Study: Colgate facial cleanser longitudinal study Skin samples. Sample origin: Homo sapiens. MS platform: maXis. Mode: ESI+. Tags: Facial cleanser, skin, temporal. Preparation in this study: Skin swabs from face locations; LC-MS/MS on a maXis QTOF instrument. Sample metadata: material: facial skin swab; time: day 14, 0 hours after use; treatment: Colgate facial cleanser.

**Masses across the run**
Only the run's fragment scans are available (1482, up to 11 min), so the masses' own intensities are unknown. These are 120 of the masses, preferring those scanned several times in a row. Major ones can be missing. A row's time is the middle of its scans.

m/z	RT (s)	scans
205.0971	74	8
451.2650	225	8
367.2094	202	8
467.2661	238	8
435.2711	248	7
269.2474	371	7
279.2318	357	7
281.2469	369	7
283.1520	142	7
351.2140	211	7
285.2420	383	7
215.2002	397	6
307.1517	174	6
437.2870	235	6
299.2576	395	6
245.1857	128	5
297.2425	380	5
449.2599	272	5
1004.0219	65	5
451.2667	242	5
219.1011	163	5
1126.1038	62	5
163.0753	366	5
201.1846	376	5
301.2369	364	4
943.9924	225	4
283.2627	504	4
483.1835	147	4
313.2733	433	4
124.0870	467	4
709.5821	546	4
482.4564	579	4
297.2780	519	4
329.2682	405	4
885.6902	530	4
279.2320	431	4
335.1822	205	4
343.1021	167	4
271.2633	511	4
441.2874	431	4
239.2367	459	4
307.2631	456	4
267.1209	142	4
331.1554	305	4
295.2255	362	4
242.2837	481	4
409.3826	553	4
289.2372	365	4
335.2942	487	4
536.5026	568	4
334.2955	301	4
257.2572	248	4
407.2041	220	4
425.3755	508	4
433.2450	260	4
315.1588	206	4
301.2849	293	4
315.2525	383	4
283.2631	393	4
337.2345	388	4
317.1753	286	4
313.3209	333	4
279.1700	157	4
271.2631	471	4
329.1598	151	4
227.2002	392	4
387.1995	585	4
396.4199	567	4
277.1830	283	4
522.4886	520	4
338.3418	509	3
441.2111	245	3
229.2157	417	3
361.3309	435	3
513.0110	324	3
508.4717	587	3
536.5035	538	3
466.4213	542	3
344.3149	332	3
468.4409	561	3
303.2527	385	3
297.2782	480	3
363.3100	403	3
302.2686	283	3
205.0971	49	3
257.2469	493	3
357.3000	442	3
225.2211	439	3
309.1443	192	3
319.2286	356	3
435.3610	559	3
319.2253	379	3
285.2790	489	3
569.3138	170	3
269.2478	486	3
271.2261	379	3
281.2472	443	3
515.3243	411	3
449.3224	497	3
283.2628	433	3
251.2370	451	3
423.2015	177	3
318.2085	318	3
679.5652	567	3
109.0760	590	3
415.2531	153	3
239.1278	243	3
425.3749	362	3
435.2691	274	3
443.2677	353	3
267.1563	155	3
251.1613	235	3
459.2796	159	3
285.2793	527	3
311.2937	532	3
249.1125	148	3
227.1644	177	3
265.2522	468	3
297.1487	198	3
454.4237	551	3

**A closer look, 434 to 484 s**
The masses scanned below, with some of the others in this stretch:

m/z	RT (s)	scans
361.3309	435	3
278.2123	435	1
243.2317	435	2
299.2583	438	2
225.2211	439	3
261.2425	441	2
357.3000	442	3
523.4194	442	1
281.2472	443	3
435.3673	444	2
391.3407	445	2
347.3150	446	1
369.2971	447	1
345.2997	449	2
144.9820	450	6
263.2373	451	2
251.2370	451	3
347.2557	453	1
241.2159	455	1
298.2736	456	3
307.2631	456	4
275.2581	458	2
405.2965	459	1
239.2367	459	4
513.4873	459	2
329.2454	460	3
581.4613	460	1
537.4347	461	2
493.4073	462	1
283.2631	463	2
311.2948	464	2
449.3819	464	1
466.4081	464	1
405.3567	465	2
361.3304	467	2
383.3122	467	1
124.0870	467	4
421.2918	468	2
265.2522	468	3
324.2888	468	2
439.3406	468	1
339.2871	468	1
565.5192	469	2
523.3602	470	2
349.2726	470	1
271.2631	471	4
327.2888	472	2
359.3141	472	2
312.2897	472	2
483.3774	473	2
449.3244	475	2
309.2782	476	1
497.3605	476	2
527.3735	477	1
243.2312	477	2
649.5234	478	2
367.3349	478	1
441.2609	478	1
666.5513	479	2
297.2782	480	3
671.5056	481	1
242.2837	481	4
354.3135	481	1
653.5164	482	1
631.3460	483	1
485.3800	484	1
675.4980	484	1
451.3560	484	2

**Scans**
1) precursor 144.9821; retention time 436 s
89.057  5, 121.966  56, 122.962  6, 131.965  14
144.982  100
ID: Best ion formula, uncertain: C5H2N2NaS+. This scan alone may not settle the call.

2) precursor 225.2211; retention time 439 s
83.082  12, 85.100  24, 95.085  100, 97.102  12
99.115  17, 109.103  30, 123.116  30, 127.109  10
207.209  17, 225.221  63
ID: Composition C15H29O+; not identified further.
Peak formulas, by exact mass: 85.100 C6H13+; 95.085 C7H11+; 97.102 C7H13+; 123.116 C9H15+; 207.209 C15H27+ loss of H2O; 225.221 C15H29O+ precursor

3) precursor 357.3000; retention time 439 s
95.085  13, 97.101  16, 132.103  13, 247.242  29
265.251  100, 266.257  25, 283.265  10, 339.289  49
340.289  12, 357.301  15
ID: C21H41O4+; most likely C21H40O4 as [M+H]+. No structure assigned. Class: Glycerolipids.
Peak formulas, by exact mass: 95.085 C7H11+; 97.101 C7H13+; 247.242 C18H31+; 265.251 C18H33O+ loss of C3H8O3; 339.289 C21H39O3+ loss of H2O; 357.301 C21H41O4+ precursor

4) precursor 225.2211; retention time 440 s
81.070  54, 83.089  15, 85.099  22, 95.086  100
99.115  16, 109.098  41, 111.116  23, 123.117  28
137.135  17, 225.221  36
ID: Composition C15H29O+; not identified further. This scan alone may not settle the call.
Peak formulas, by exact mass: 81.070 C6H9+; 95.086 C7H11+; 111.116 C8H15+; 123.117 C9H15+; 225.221 C15H29O+ precursor

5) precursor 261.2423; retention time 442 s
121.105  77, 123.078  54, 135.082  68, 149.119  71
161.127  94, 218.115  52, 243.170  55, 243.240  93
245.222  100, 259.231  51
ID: Best ion formula, uncertain: C15H33O3+. This scan alone may not settle the call. Much of the strong signal is not assigned to this ion.

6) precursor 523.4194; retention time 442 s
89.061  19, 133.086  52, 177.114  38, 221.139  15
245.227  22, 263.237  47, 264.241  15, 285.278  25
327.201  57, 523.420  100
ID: C28H59O8+; most likely C28H58O8 as [M+H]+. No structure assigned. This scan alone may not settle the call.
Ranked candidates for C28H58O8 [M+H]+: CCCCCCCCCCCCCCOCCOCCOCCOCCOCCOCCOCCO (0.27); CCCCCCCCOCCOCCOCCOCCOCCOCCOCCOCCCCCC (0.04); CC(C)(C)OCCCCCCCCCCCCOCCOCCOCCOCCOCCOCCO (0.03); other (0.66)
Peak formulas, by exact mass: 245.227 C18H29+; 263.237 C18H31O+; 285.278 C18H37O2+; 327.201 C14H31O8+; 523.420 C28H59O8+ precursor

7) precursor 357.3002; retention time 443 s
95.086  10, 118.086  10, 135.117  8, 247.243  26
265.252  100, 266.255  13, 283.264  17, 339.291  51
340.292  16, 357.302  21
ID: C21H41O4+; most likely C21H40O4 as [M+H]+. No structure assigned. Class: Glycerolipids.
Peak formulas, by exact mass: 95.086 C7H11+; 135.117 C10H15+; 247.243 C18H31+; 265.252 C18H33O+ loss of C3H8O3; 283.264 C18H35O2+ loss of C3H6O2; 339.291 C21H39O3+ loss of H2O; 357.302 C21H41O4+ precursor

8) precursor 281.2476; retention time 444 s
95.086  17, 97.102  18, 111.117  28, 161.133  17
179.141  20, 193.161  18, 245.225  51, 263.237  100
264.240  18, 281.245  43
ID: Composition C18H33O2+; not identified further.
Peak formulas, by exact mass: 95.086 C7H11+; 97.102 C7H13+; 111.117 C8H15+; 245.225 C18H29+ loss of 2 H2O; 263.237 C18H31O+ loss of H2O; 281.245 C18H33O2+ precursor

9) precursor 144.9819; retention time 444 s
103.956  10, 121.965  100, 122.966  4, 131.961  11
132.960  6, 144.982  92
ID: Best ion formula, uncertain: C5H2N2NaS+. This scan alone may not settle the call. Much of the strong signal is not assigned to this ion.

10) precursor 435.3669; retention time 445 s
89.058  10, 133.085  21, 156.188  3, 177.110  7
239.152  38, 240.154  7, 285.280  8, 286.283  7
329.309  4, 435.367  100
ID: C24H51O6+; most likely C24H50O6 as [M+H]+. No structure assigned.

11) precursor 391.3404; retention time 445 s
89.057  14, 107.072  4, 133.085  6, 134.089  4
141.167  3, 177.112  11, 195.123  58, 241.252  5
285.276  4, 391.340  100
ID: C22H47O5+; most likely C22H46O5 as [M+H]+. No structure assigned. Class: Organooxygen compounds. This scan alone may not settle the call.
Ranked candidates for C22H46O5 [M+H]+: 2-[2-[2-(2-tetradecoxyethoxy)ethoxy]ethoxy]ethanol, CCCCCCCCCCCCCCOCCOCCOCCOCCO (0.47); other (0.53)
Peak formulas, by exact mass: 195.123 C8H19O5+; 241.252 C16H33O+; 391.340 C22H47O5+ precursor

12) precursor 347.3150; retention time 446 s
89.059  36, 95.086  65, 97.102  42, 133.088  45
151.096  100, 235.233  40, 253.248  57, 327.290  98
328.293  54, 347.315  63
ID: Best ion formula, uncertain: C20H43O4+. This scan alone may not settle the call.

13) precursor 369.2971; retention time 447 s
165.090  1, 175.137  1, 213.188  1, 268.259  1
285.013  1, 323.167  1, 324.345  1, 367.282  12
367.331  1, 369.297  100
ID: Best ion formula, uncertain: C22H41O4+. This scan alone may not settle the call.

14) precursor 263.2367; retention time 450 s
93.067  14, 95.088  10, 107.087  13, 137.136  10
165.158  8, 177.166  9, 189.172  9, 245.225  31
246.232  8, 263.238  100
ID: Composition C18H31O+; not identified further.

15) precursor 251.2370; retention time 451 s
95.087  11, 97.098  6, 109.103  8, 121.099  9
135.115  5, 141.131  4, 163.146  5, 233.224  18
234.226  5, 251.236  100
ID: C17H31O+; most likely C17H30O as [M+H]+. No structure assigned.

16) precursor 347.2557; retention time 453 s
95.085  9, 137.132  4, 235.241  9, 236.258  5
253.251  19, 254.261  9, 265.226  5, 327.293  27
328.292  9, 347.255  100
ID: Best ion formula, uncertain: C20H36NaO3+. Another ion of the same compound would help confirm this.

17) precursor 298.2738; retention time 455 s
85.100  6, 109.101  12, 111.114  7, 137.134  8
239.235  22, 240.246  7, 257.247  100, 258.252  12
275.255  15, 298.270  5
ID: Composition C18H36NO2+; not identified further.
Peak formulas, by exact mass: 109.101 C8H13+; 239.235 C16H31O+ loss of C2H5NO; 257.247 C16H33O2+ loss of C2H3N; 298.270 C18H36NO2+ precursor

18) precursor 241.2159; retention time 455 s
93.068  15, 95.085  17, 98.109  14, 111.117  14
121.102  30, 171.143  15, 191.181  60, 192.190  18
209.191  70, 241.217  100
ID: Best ion formula, uncertain: C15H29O2+. This scan alone may not settle the call.

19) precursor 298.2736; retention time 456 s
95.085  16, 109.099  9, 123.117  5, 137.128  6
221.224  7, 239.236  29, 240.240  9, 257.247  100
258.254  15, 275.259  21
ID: Composition C18H36NO2+; not identified further.
Peak formulas, by exact mass: 95.085 C7H11+; 123.117 C9H15+; 221.224 C16H29+ loss of C2H7NO2; 239.236 C16H31O+ loss of C2H5NO; 257.247 C16H33O2+ loss of C2H3N

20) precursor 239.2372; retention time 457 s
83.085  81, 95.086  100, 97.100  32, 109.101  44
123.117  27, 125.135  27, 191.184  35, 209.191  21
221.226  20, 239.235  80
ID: Composition C16H31O+; not identified further. Possibly formed in the source.
Peak formulas, by exact mass: 83.085 C6H11+; 95.086 C7H11+; 97.100 C7H13+; 109.101 C8H13+; 123.117 C9H15+; 209.191 C14H25O+ loss of C2H6; 221.226 C16H29+ loss of H2O; 239.235 C16H31O+ precursor

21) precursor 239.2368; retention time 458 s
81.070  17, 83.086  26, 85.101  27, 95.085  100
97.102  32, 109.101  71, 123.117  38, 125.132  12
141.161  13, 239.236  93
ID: Composition C16H31O+; not identified further. Class: Fatty Acyls. Possibly formed in the source.
Peak formulas, by exact mass: 81.070 C6H9+; 83.086 C6H11+; 85.101 C6H13+; 95.085 C7H11+; 97.102 C7H13+; 109.101 C8H13+; 123.117 C9H15+; 125.132 C9H17+; 239.236 C16H31O+ precursor

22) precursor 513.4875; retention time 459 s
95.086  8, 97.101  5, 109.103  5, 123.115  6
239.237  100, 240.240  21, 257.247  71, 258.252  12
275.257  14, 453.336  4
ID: Composition C32H65O4+; not identified further. Class: Fatty Acyls.
Peak formulas, by exact mass: 95.086 C7H11+; 97.101 C7H13+; 123.115 C9H15+; 239.237 C16H31O+; 257.247 C16H33O2+; 275.257 C16H35O3+

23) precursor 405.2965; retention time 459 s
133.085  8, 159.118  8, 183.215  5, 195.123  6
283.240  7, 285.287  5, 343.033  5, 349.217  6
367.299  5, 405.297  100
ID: Best ion formula, uncertain: C23H42NaO4+. Another ion of the same compound would help confirm this.

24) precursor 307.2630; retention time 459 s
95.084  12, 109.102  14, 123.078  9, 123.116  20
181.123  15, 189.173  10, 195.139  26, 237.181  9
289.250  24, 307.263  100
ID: Composition C20H35O2+; not identified further.

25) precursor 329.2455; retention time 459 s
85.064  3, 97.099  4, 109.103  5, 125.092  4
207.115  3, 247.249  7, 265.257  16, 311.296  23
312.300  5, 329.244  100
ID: Composition C20H34NaO2+; not identified further. Another ion of the same compound would help confirm this.

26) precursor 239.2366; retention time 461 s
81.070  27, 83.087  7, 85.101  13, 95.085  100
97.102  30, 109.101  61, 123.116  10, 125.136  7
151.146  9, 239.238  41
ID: Composition C16H31O+; not identified further. Class: Fatty Acyls. Possibly formed in the source.
Peak formulas, by exact mass: 81.070 C6H9+; 85.101 C6H13+; 95.085 C7H11+; 97.102 C7H13+; 109.101 C8H13+; 123.116 C9H15+; 239.238 C16H31O+ precursor

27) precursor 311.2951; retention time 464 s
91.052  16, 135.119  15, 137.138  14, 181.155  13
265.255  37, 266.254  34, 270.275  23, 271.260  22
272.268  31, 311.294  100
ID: Best ion formula, uncertain: C20H39O2+. Possibly formed in the source. Much of the strong signal is not assigned to this ion.

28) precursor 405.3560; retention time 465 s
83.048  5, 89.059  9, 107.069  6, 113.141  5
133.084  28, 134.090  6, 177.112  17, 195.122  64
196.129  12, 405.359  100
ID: [M+H]+ of C23H48O5; a weak lead is 2-[2-[2-(2-pentadecoxyethoxy)ethoxy]ethoxy]ethanol, CCCCCCCCCCCCCCCOCCOCCOCCOCCO or something close to it. Class: Organooxygen compounds.
Peak formulas, by exact mass: 107.069 C4H11O3+; 195.122 C8H19O5+; 405.359 C23H49O5+ precursor

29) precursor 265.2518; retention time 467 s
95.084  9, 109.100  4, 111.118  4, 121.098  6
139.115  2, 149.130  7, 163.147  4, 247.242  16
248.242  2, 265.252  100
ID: Composition C18H33O+; not identified further. This scan alone may not settle the call.
Ranked candidates for C18H32O [M+H]+: 6,10,14-trimethylpentadeca-5,9,13-trien-2-ol, CC(C)=CCCC(C)=CCCC(C)=CCCC(C)O (0.13); CC1CC(O)C(C2CC3CCC2(C)C3(C)C)CC1C (0.05); CC1(C)CCCC2(C)C(CCCCO)C3CCC2C31 (0.05); other (0.77)
Peak formulas, by exact mass: 95.084 C7H11+; 109.100 C8H13+; 163.147 C12H19+; 247.242 C18H31+ loss of H2O; 265.252 C18H33O+ precursor

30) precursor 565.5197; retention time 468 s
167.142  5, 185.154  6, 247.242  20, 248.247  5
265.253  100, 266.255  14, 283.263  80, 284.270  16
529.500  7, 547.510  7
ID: Composition C36H69O4+; not identified further. Class: Fatty Acyls.
Peak formulas, by exact mass: 167.142 C11H19O+; 185.154 C11H21O2+; 247.242 C18H31+; 265.253 C18H33O+; 283.263 C18H35O2+; 529.500 C36H65O2+ loss of 2 H2O; 547.510 C36H67O3+ loss of H2O

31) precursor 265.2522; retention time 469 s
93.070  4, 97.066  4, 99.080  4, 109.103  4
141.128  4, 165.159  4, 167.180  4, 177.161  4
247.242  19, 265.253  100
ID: Composition C18H33O+; not identified further.
Peak formulas, by exact mass: 93.070 C7H9+; 97.066 C6H9O+; 99.080 C6H11O+; 141.128 C9H17O+; 167.180 C12H23+ loss of C6H10O; 247.242 C18H31+ loss of H2O; 265.253 C18H33O+ precursor

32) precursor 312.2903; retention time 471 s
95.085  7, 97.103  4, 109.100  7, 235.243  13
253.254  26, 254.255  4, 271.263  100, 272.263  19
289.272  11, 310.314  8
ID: Composition C19H38NO2+; not identified further.
Peak formulas, by exact mass: 95.085 C7H11+; 109.100 C8H13+; 235.243 C17H31+ loss of C2H7NO2; 271.263 C17H35O2+ loss of C2H3N

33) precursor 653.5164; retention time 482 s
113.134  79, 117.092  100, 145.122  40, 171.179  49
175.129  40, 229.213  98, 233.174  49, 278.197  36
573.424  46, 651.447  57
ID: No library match. No confident formula. Fragments with one fitting formula: 117.092 C6H13O2+, 113.134 C8H17+.

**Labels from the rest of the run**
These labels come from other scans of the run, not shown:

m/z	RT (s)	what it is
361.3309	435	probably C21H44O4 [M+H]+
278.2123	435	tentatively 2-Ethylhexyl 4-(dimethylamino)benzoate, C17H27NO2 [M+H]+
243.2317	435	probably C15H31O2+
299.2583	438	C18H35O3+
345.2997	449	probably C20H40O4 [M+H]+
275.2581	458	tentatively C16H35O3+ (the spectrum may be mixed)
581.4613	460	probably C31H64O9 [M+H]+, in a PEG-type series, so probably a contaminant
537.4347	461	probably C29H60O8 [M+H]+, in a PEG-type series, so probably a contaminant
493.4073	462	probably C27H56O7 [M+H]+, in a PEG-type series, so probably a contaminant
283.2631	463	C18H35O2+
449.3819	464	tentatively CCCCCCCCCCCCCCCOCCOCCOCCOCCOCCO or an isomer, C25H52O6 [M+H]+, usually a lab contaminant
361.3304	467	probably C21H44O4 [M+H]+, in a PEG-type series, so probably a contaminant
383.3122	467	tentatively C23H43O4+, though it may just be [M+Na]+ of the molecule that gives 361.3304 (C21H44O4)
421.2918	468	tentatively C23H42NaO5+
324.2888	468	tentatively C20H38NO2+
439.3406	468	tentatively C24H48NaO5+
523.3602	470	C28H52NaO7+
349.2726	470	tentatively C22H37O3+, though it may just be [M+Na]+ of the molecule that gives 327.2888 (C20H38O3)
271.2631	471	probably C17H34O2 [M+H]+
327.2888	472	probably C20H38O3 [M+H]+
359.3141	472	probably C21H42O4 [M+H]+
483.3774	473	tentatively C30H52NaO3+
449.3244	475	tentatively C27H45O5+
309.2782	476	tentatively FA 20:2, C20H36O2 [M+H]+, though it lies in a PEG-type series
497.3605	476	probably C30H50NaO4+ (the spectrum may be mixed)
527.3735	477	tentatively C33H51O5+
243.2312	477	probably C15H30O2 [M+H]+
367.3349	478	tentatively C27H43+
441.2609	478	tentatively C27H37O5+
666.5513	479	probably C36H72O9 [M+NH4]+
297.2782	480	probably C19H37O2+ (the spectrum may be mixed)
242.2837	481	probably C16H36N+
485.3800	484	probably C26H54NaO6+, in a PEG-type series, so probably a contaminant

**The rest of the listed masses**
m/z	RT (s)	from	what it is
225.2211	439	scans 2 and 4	C15H29O+
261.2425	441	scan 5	tentatively C15H33O3+ (the spectrum may be mixed)
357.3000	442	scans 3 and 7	probably C21H40O4 [M+H]+
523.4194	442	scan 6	probably C28H58O8 [M+H]+, in a PEG-type series, so probably a contaminant
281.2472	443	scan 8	C18H33O2+
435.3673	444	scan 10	probably C24H50O6 [M+H]+, in a PEG-type series, so probably a contaminant
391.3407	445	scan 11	probably C22H46O5 [M+H]+, in a PEG-type series, so probably a contaminant
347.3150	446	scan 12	tentatively C20H43O4+, in a PEG-type series, so probably a contaminant
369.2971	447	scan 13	tentatively C22H41O4+
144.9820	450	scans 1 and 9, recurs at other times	tentatively C5H2N2NaS+ (perhaps background, or a peak's tail)
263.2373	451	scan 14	probably C18H31O+
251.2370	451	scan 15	probably C17H30O [M+H]+
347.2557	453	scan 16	tentatively C20H36NaO3+
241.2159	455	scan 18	tentatively C15H29O2+
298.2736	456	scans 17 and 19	C18H36NO2+
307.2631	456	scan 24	probably C20H35O2+
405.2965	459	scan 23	tentatively C23H42NaO4+
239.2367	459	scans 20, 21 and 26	C16H31O+
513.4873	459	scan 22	C32H65O4+
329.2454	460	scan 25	probably C20H34NaO2+
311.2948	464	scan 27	tentatively C20H39O2+ (the spectrum may be mixed)
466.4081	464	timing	probably [M+NH4]+ of the molecule that gives 449.3819 (tentatively CCCCCCCCCCCCCCCOCCOCCOCCOCCOCCO or an isomer), usually a lab contaminant
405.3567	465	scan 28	tentatively 2-[2-[2-(2-pentadecoxyethoxy)ethoxy]ethoxy]ethanol or an isomer, C23H48O5 [M+H]+, usually a lab contaminant
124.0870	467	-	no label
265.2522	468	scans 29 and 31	probably C18H33O+, in a PEG-type series, so probably a contaminant
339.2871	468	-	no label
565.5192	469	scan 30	C36H69O4+
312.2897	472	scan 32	C19H38NO2+
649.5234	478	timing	probably [M+H]+ of the molecule that gives 666.5513 (C36H72O9)
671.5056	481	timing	probably [M+Na]+ of the molecule that gives 666.5513 (C36H72O9)
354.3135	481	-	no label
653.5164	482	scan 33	no label
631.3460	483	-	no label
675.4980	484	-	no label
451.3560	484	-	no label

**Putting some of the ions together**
- At 464 s, 2 masses probably come from one molecule, tentatively CCCCCCCCCCCCCCCOCCOCCOCCOCCOCCO or an isomer (C25H52O6), usually a lab contaminant: 449.3819 [M+H]+ and 466.4081 [M+NH4]+.
- At 479 s, 3 masses probably come from one molecule, C36H72O9: 666.5513 [M+NH4]+, 649.5234 [M+H]+ and 671.5056 [M+Na]+.